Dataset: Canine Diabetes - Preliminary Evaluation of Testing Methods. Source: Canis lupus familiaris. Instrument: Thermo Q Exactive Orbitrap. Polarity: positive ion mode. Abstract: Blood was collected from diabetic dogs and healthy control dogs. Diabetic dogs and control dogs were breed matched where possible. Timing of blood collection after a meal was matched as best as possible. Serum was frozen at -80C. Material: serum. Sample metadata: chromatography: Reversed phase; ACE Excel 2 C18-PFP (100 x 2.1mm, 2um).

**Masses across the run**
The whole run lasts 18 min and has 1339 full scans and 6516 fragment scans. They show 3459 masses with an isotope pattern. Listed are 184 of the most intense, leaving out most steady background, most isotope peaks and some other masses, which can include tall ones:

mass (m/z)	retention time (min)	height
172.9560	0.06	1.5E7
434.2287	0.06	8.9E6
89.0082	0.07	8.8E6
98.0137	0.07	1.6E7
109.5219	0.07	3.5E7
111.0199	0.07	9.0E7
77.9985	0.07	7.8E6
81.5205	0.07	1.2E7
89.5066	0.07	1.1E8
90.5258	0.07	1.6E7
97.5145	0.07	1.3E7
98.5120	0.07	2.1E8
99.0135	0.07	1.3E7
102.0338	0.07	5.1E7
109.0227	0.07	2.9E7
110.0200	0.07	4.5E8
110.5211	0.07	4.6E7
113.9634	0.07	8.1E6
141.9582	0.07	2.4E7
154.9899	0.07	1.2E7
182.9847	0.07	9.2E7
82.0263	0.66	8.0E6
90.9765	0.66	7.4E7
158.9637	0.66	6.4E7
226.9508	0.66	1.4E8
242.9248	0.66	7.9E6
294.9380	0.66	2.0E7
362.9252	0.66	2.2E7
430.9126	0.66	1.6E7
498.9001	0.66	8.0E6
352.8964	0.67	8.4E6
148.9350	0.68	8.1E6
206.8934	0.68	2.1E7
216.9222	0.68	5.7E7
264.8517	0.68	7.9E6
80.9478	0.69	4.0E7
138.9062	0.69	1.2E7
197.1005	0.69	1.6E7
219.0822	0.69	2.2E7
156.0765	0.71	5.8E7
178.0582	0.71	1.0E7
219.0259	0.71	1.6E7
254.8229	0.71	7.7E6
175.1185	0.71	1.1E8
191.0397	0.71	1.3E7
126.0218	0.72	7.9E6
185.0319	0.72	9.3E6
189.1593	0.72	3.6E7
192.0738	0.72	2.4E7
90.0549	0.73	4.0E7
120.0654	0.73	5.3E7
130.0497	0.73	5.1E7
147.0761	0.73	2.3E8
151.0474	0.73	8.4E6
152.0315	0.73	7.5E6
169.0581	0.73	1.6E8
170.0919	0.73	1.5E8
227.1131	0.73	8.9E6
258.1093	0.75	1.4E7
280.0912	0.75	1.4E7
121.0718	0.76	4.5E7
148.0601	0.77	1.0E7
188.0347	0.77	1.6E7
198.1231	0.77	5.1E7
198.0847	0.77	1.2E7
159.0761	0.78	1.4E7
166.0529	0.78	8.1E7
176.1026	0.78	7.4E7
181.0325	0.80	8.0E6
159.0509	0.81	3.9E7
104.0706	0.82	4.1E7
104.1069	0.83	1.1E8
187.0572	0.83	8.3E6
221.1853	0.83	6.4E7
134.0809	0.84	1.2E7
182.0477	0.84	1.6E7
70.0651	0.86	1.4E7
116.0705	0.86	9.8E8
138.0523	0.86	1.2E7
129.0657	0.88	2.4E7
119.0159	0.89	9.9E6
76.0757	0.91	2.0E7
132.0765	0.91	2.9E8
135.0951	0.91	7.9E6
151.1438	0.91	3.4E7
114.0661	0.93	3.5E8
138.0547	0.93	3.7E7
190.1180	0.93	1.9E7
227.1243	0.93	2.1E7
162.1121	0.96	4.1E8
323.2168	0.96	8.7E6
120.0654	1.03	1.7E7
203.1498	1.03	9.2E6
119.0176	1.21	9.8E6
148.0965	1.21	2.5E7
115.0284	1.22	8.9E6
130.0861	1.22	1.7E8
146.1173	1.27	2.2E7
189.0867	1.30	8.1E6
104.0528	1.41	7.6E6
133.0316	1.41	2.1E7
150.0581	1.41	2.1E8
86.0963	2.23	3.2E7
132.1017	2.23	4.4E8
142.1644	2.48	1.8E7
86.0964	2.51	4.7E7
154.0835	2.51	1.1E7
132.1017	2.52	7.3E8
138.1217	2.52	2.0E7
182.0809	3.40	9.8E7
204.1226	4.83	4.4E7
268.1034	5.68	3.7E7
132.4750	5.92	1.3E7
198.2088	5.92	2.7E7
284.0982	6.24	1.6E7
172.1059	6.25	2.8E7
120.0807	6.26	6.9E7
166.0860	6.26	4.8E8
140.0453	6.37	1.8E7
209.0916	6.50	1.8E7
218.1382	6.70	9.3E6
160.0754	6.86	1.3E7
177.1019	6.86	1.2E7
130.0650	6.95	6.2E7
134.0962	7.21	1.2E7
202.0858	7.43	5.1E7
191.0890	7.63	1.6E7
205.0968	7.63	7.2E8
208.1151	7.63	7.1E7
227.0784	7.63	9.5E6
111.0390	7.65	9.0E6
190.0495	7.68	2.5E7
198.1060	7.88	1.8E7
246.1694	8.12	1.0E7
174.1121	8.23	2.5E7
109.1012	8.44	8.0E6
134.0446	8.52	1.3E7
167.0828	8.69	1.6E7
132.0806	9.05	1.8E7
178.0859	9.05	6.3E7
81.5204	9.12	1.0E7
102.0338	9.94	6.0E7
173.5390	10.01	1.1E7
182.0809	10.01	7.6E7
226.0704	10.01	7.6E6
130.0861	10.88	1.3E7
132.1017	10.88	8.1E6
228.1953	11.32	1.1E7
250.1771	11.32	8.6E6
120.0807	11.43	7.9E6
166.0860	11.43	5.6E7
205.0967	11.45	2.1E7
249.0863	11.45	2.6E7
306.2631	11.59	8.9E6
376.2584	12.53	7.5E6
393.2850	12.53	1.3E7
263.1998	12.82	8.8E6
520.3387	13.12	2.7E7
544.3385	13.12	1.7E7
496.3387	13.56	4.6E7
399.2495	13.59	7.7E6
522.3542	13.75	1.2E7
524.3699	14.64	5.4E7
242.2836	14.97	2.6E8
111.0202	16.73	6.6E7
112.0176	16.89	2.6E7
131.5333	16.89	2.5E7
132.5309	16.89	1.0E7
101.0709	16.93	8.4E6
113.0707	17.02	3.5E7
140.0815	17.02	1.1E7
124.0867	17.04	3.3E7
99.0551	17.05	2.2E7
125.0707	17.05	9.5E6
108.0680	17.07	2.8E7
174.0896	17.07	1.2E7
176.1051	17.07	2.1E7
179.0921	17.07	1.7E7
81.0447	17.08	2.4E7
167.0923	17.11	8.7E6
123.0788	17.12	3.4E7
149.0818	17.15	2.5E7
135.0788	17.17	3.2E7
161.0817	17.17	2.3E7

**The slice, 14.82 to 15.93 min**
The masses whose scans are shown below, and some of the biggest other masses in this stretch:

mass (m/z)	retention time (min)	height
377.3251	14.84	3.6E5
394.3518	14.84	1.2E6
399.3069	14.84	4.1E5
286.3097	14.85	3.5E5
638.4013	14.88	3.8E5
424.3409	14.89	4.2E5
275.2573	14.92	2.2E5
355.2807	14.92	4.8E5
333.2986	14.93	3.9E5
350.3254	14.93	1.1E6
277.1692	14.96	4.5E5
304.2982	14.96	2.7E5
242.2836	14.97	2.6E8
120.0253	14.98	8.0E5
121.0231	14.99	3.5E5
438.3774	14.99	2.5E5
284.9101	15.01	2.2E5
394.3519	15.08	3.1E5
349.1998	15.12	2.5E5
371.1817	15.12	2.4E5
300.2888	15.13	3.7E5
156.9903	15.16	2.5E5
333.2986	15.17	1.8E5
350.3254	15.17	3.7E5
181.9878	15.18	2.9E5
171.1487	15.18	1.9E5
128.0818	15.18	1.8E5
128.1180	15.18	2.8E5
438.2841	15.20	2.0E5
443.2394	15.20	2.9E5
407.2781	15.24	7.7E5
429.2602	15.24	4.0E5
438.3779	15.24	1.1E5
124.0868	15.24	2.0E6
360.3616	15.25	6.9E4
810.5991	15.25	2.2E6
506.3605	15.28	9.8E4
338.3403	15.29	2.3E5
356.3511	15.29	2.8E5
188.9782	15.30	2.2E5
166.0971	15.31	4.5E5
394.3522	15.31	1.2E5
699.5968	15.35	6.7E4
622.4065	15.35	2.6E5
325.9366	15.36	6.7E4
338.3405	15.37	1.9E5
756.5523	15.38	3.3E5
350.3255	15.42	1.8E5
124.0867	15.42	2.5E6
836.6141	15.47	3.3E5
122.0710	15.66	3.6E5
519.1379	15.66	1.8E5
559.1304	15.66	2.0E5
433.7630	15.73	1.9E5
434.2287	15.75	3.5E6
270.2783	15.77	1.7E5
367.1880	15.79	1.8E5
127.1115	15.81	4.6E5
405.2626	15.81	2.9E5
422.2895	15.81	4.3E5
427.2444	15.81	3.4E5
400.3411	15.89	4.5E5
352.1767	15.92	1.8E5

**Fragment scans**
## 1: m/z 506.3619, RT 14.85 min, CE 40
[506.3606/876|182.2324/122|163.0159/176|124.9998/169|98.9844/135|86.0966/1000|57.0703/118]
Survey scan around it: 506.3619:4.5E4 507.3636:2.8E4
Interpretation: The ion is C26H53NO6P+. Estimated probability 1.00.
Peak assignments:
57.0703 = C4H9+
86.0966 = C5H12N+
98.9844 = H4O4P+
124.9998 = C2H6O4P+
163.0159 = C5H8O4P+
506.3606 = C26H53NO6P+ precursor

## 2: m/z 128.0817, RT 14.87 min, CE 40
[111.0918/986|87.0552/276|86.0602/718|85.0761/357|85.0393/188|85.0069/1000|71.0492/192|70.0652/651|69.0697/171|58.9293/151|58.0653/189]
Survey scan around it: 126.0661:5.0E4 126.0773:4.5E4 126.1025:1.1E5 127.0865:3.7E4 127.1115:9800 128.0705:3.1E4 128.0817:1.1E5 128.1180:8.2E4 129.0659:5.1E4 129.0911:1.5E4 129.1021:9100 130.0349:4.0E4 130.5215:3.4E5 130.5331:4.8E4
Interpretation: Tentative composition C5H10N3O+. This ion alone may not settle the call. Estimated probability 0.64. The spectrum may be mixed.
Peak assignments:
58.0653 = C3H8N+ loss of C2H2N2O
70.0652 = C4H8N+ loss of CH2N2O
71.0492 = C4H7O+ loss of CH3N3
85.0393 = C3H5N2O+ loss of C2H5N
85.0761 = C4H9N2+ loss of HNCO
86.0602 = C4H8NO+ loss of CH2N2
87.0552 = C3H7N2O+ loss of C2H3N

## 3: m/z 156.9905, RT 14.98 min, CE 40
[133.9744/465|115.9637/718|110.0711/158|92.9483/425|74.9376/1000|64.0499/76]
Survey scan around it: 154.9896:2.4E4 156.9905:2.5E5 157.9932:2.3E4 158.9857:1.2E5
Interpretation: Reads as inorganic or metal-containing ion. Estimated probability 0.80.

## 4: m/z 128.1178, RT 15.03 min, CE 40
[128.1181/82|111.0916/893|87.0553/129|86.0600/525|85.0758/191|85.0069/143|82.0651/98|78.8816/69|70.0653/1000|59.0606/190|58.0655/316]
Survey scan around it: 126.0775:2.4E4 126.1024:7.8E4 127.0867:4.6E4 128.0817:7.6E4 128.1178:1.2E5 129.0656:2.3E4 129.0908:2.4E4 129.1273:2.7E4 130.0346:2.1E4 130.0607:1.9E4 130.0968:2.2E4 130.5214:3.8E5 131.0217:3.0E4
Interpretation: Ion C6H14N3+, likely [M+H]+ of C6H13N3; structure open. Estimated probability 0.89.
Chance of each structure for C6H13N3 [M+H]+:
2-(2-methyl-4,5-dihydroimidazol-1-yl)ethanamine, CC1=NCCN1CCN (0.23)
(2-methyl-1,4,5,6-tetrahydropyrimidin-6-yl)methanamine, CC1=NCCC(CN)N1 (0.06)
2,6-dimethyl-1,4,5,6-tetrahydropyrimidin-4-amine, CC1=NC(N)CC(C)N1 (0.04)
none of these (0.67)
Peak assignments:
58.0655 = C3H8N+ loss of C3H6N2
59.0606 = C2H7N2+ loss of C4H7N
70.0653 = C4H8N+ loss of C2H6N2
82.0651 = C5H8N+ loss of CH6N2
85.0758 = C4H9N2+ loss of C2H5N
111.0916 = C6H11N2+ loss of NH3
128.1181 = C6H14N3+ precursor

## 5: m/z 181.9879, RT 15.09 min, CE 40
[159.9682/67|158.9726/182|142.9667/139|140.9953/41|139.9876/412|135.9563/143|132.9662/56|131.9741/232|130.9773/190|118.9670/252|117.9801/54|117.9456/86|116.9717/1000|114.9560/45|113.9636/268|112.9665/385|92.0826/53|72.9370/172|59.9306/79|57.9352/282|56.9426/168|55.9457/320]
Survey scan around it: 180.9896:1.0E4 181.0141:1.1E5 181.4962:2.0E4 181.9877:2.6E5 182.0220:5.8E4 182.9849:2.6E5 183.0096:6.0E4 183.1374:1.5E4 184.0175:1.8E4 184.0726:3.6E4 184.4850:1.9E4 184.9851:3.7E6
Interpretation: Reads as inorganic or metal-containing ion. Estimated probability 0.80.

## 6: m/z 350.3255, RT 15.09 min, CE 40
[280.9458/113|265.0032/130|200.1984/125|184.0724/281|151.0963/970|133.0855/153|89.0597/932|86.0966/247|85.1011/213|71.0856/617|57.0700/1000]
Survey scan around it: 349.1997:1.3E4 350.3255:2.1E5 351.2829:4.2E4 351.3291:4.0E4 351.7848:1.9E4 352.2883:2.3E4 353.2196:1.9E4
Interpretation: The ion is C19H44NO4+. Estimated probability 1.00.
Peak assignments:
57.0700 = C4H9+
71.0856 = C5H11+
85.1011 = C6H13+
151.0963 = C6H15O4+ loss of C13H29N

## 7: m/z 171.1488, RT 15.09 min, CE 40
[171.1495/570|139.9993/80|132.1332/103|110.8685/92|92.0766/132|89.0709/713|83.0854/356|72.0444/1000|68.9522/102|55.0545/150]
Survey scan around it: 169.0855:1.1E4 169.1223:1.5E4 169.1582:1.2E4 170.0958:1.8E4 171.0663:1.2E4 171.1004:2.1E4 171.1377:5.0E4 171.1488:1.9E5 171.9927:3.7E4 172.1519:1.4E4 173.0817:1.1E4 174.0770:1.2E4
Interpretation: Ion C9H19N2O+, likely [M+H]+ of C9H18N2O; structure open. Estimated probability 0.88.
Chance of each structure for C9H18N2O [M+H]+:
3-Cyclohexyl-1,1-dimethylurea, CN(C)C(=O)NC1CCCCC1 (0.27)
none of these (0.73)
Peak assignments:
55.0545 = C4H7+ loss of C5H12N2O
72.0444 = C3H6NO+ loss of C6H13N
83.0854 = C6H11+ loss of C3H8N2O
89.0709 = C3H9N2O+ loss of C6H10
171.1495 = C9H19N2O+ precursor

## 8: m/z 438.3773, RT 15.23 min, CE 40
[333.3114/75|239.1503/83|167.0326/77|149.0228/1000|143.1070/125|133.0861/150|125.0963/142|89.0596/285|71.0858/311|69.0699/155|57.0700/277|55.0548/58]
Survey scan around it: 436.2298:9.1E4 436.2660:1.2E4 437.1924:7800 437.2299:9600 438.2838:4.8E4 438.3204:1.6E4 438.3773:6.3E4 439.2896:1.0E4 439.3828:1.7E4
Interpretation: Ion C23H52NO6+, likely [M+NH4]+ of C23H48O6; structure open. Estimated probability 0.94. The spectrum may be mixed.
Chance of each structure for C23H48O6 [M+NH4]+:
2-[2-[2-[2-(2-tridecoxyethoxy)ethoxy]ethoxy]ethoxy]ethanol, CCCCCCCCCCCCCOCCOCCOCCOCCOCCO (0.18)
CC(C)CCCCCCCCCCOCCOCCOCCOCCOCCO (0.04)
none of these (0.78)
Peak assignments:
55.0548 = C4H7+
57.0700 = C4H9+
69.0699 = C5H9+
71.0858 = C5H11+
125.0963 = C8H13O+
143.1070 = C8H15O2+

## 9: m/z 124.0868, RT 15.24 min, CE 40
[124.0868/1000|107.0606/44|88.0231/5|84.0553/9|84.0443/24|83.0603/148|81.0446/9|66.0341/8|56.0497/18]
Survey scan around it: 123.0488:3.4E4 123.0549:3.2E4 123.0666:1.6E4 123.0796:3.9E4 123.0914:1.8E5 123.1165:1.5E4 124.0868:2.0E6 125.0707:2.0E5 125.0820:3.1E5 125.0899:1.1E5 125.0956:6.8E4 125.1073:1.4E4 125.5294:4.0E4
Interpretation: The ion is C6H10N3+. Estimated probability 1.00.
Peak assignments:
56.0497 = C3H6N+ loss of C3H4N2
66.0341 = C4H4N+ loss of C2H6N2
81.0446 = C4H5N2+ loss of C2H5N
83.0603 = C4H7N2+ loss of C2H3N
84.0553 = C3H6N3+ loss of C3H4
107.0606 = C6H7N2+ loss of NH3
124.0868 = C6H10N3+ precursor

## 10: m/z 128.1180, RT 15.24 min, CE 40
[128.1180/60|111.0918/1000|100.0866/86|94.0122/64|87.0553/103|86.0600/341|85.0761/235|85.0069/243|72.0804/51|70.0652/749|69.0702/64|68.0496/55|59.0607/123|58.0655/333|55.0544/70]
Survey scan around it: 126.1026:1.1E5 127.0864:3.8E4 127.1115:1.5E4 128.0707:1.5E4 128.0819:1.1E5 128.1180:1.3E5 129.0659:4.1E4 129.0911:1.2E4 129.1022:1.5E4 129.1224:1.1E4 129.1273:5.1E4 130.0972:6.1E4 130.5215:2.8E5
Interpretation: Ion C6H14N3+, likely [M+H]+ of C6H13N3; structure open. Estimated probability 0.88. The spectrum may be mixed.
Chance of each structure for C6H13N3 [M+H]+:
2-(2-methyl-4,5-dihydroimidazol-1-yl)ethanamine, CC1=NCCN1CCN (0.23)
(2-methyl-1,4,5,6-tetrahydropyrimidin-6-yl)methanamine, CC1=NCCC(CN)N1 (0.06)
2,6-dimethyl-1,4,5,6-tetrahydropyrimidin-4-amine, CC1=NC(N)CC(C)N1 (0.04)
none of these (0.67)
Peak assignments:
55.0544 = C4H7+ loss of C2H7N3
58.0655 = C3H8N+ loss of C3H6N2
59.0607 = C2H7N2+ loss of C4H7N
68.0496 = C4H6N+ loss of C2H8N2
69.0702 = C5H9+ loss of CH5N3
70.0652 = C4H8N+ loss of C2H6N2
72.0804 = C4H10N+ loss of C2H4N2
85.0761 = C4H9N2+ loss of C2H5N
100.0866 = C4H10N3+ loss of C2H4
111.0918 = C6H11N2+ loss of NH3
128.1180 = C6H14N3+ precursor

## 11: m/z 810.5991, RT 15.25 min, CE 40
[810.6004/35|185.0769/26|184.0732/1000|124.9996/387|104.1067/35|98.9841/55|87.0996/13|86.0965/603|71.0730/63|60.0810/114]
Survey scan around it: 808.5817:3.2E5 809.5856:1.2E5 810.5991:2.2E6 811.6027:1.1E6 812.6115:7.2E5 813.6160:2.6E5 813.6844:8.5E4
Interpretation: Lipid: PC 38:4 (C46H84NO8P, [M+H]+). Sum composition; the individual chains are not resolved.
Peak assignments:
60.0810 = C3H10N+
86.0965 = C5H12N+
98.9841 = H4O4P+
124.9996 = C2H6O4P+
184.0732 = C5H15NO4P+
810.6004 = C46H85NO8P+ precursor

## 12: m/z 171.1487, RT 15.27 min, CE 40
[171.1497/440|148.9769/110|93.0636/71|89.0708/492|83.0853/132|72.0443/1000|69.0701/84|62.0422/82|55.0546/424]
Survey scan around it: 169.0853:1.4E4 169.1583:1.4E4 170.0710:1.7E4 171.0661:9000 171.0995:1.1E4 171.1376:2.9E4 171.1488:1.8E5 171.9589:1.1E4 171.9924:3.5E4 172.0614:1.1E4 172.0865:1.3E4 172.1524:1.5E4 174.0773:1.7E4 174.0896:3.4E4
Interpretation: Ion C9H19N2O+, likely [M+H]+ of C9H18N2O; structure open. Estimated probability 0.88.
Chance of each structure for C9H18N2O [M+H]+:
3-Cyclohexyl-1,1-dimethylurea, CN(C)C(=O)NC1CCCCC1 (0.27)
none of these (0.73)
Peak assignments:
55.0546 = C4H7+ loss of C5H12N2O
69.0701 = C5H9+ loss of C4H10N2O
72.0443 = C3H6NO+ loss of C6H13N
83.0853 = C6H11+ loss of C3H8N2O
89.0708 = C3H9N2O+ loss of C6H10
171.1497 = C9H19N2O+ precursor

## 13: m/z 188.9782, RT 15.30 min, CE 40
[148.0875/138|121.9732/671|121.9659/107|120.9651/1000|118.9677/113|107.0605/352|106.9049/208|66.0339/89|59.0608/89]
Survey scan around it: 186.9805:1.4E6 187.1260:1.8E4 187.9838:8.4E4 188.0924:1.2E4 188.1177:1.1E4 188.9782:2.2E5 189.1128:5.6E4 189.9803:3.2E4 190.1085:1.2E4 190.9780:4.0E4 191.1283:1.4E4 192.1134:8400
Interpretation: Reads as inorganic or metal-containing ion. Estimated probability 0.80.

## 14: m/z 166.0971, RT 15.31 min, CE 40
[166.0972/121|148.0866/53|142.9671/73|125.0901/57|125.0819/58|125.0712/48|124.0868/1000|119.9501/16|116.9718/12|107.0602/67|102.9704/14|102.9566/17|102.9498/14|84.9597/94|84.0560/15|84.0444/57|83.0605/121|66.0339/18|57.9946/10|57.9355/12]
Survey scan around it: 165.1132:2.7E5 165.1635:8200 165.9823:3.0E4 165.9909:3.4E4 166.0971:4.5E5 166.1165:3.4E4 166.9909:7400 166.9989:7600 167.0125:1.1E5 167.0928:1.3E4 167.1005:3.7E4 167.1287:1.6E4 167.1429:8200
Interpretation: Ion C8H12N3O+, likely [M+H]+ of C8H11N3O; structure open. Estimated probability 0.83.
Peak assignments:
83.0605 = C4H7N2+ loss of C4H5NO
84.0444 = C4H6NO+ loss of C4H6N2
107.0602 = C6H7N2+ loss of C2H5NO
124.0868 = C6H10N3+ loss of C2H2O
125.0712 = C6H9N2O+ loss of C2H3N
148.0866 = C8H10N3+ loss of H2O
166.0972 = C8H12N3O+ precursor

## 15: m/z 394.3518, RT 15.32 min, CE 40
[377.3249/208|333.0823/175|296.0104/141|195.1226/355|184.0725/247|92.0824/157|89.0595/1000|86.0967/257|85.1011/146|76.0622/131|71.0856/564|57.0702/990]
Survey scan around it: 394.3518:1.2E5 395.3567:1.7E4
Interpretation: The ion is C21H48NO5+. Estimated probability 0.99. Class: Organooxygen compounds.
Peak assignments:
57.0702 = C4H9+
71.0856 = C5H11+
85.1011 = C6H13+
195.1226 = C8H19O5+ loss of C13H29N
377.3249 = C21H45O5+ loss of NH3

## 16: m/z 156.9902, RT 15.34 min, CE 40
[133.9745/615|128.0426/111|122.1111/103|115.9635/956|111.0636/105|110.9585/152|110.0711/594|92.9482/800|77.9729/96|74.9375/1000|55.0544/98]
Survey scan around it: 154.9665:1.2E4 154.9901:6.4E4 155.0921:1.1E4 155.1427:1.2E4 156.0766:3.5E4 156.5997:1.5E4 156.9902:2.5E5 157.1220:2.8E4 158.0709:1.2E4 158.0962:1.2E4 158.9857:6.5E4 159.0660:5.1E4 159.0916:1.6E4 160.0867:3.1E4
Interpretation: Reads as inorganic or metal-containing ion. Estimated probability 0.80.

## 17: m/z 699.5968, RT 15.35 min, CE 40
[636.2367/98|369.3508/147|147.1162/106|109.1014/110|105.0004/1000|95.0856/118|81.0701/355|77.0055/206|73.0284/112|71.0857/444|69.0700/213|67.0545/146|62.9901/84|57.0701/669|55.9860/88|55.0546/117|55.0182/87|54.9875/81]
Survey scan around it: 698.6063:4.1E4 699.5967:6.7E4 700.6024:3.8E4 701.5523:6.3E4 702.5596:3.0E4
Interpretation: Ion C42H83O5S+, likely [M+H]+ of C42H82O5S; structure open. A better scan would help confirm this. Estimated probability 0.80.
Chance of each structure for C42H82O5S [M+H]+:
octadecyl 3-(3-octadecoxy-3-oxopropyl)sulfinylpropanoate, CCCCCCCCCCCCCCCCCCOC(=O)CCS(=O)CCC(=O)OCCCCCCCCCCCCCCCCCC (0.27)
none of these (0.73)
Peak assignments:
55.0182 = C3H3O+
55.0546 = C4H7+
57.0701 = C4H9+
62.9901 = CH3OS+
67.0545 = C5H7+
69.0700 = C5H9+
71.0857 = C5H11+
73.0284 = C3H5O2+
77.0055 = C2H5OS+
81.0701 = C6H9+
95.0856 = C7H11+
105.0004 = C3H5O2S+
109.1014 = C8H13+
147.1162 = C11H15+
369.3508 = C27H45+

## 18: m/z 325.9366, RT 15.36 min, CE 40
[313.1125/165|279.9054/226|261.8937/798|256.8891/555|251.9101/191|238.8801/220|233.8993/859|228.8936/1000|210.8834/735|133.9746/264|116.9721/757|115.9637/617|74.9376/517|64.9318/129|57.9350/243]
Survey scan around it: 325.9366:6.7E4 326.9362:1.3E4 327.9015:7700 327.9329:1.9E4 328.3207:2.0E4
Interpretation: Reads as inorganic or metal-containing ion. Estimated probability 0.80.

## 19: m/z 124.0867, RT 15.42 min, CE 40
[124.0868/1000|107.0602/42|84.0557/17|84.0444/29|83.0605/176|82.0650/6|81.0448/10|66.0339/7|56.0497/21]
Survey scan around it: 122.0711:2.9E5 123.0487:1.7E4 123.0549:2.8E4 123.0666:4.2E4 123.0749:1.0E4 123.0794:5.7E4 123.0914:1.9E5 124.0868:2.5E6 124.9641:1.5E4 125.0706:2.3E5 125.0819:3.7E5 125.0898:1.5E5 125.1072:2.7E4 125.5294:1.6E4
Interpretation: The ion is C6H10N3+. Estimated probability 1.00.
Peak assignments:
56.0497 = C3H6N+ loss of C3H4N2
66.0339 = C4H4N+ loss of C2H6N2
81.0448 = C4H5N2+ loss of C2H5N
83.0605 = C4H7N2+ loss of C2H3N
84.0557 = C3H6N3+ loss of C3H4
107.0602 = C6H7N2+ loss of NH3
124.0868 = C6H10N3+ precursor

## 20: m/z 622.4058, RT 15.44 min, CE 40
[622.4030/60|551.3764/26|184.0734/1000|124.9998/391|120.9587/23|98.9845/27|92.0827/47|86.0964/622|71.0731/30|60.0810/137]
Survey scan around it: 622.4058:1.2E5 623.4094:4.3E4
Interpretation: Ion C31H61NO9P+, likely [M]+ of C31H61NO9P; structure open. Estimated probability 0.96.
Peak assignments:
60.0810 = C3H10N+
86.0964 = C5H12N+
124.9998 = C2H6O4P+
184.0734 = C5H15NO4P+
622.4030 = C31H61NO9P+ precursor

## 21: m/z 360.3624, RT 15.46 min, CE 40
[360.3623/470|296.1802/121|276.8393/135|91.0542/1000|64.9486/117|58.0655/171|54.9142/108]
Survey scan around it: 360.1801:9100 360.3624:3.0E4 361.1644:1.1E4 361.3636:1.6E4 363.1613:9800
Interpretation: Tentative composition C25H46N+. Estimated probability 0.66.
Peak assignments:
58.0655 = C3H8N+
91.0542 = C7H7+
360.3623 = C25H46N+ precursor

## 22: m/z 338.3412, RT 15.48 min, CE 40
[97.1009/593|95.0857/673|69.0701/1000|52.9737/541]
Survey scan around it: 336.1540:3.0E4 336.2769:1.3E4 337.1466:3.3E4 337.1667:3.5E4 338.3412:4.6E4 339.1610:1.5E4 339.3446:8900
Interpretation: Tentative composition C22H44NO+. Estimated probability 0.88.
Peak assignments:
69.0701 = C5H9+
95.0857 = C7H11+
97.1009 = C7H13+

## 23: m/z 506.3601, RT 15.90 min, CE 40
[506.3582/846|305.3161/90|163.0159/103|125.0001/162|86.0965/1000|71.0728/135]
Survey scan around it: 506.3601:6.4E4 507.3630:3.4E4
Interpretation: Tentative composition C26H53NO6P+. Estimated probability 0.56.
Peak assignments:
86.0965 = C5H12N+
125.0001 = C2H6O4P+
163.0159 = C5H8O4P+
506.3582 = C26H53NO6P+ precursor

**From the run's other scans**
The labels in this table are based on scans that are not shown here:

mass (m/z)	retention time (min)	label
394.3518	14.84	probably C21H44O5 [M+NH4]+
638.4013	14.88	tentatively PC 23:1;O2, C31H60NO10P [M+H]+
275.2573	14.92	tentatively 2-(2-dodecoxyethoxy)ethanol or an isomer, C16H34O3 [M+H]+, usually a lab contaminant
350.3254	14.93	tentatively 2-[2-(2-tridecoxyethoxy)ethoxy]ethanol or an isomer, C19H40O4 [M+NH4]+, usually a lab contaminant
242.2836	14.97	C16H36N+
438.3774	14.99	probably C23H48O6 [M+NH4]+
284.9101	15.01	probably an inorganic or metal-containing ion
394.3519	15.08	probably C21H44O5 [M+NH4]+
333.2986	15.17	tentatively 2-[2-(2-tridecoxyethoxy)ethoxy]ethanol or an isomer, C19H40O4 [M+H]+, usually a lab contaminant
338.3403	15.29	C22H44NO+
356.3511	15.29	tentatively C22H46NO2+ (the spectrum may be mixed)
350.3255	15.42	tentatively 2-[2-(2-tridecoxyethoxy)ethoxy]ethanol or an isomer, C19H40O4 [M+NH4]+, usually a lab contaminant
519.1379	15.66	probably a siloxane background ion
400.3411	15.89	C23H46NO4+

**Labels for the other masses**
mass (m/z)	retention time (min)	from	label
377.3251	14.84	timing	probably [M+H]+ of the molecule that gives 394.3518 (C21H44O5)
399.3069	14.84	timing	probably [M+Na]+ of the molecule that gives 394.3518 (C21H44O5)
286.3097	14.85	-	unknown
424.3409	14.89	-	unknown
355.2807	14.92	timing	probably [M+Na]+ of the molecule that gives 350.3254 (tentatively 2-[2-(2-tridecoxyethoxy)ethoxy]ethanol or an isomer), usually a lab contaminant
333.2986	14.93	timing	probably [M+H]+ of the molecule that gives 350.3254 (tentatively 2-[2-(2-tridecoxyethoxy)ethoxy]ethanol or an isomer), usually a lab contaminant
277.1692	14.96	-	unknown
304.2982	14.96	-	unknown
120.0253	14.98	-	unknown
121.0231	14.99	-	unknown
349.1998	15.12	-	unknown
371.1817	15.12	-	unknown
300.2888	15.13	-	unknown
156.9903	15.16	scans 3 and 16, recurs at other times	probably an inorganic or metal-containing ion (perhaps background, or a peak's tail)
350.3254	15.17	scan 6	C19H44NO4+
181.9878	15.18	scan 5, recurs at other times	probably an inorganic or metal-containing ion (perhaps background, or a peak's tail)
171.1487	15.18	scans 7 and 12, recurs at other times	probably C9H18N2O [M+H]+ (perhaps background, or a peak's tail)
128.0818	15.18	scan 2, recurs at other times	tentatively C5H10N3O+ (the spectrum may be mixed) (perhaps background, or a peak's tail)
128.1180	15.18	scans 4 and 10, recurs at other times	probably C6H13N3 [M+H]+ (perhaps background, or a peak's tail)
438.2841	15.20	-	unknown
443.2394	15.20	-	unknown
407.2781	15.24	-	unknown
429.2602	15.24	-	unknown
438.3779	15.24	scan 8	probably C23H48O6 [M+NH4]+ (the spectrum may be mixed)
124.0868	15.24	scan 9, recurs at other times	C6H10N3+ (perhaps background, or a peak's tail)
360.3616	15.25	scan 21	tentatively C25H46N+
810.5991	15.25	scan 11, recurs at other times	PC 38:4, C46H84NO8P [M+H]+ (perhaps background, or a peak's tail)
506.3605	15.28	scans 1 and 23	C26H53NO6P+
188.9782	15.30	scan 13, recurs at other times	probably an inorganic or metal-containing ion (perhaps background, or a peak's tail)
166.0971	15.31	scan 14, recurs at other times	probably C8H11N3O [M+H]+ (perhaps background, or a peak's tail)
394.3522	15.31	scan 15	C21H48NO5+
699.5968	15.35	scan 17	probably C42H82O5S [M+H]+
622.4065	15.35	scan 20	probably C31H61NO9P [M]+
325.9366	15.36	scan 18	probably an inorganic or metal-containing ion
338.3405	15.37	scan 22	tentatively C22H44NO+
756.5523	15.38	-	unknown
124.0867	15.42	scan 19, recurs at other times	C6H10N3+ (perhaps background, or a peak's tail)
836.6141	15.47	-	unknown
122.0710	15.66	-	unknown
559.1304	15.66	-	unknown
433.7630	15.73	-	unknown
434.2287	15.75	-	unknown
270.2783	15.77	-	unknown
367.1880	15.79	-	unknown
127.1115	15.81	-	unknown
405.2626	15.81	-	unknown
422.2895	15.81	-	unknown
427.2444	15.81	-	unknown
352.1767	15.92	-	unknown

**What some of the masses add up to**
- At 14.84 min, 3 masses probably come from one molecule, C21H44O5: 394.3518 [M+NH4]+, 377.3251 [M+H]+ and 399.3069 [M+Na]+.
- At 14.93 min, 3 masses probably come from one molecule, tentatively 2-[2-(2-tridecoxyethoxy)ethoxy]ethanol or an isomer (C19H40O4), usually a lab contaminant: 350.3254 [M+NH4]+, 333.2986 [M+H]+ and 355.2807 [M+Na]+.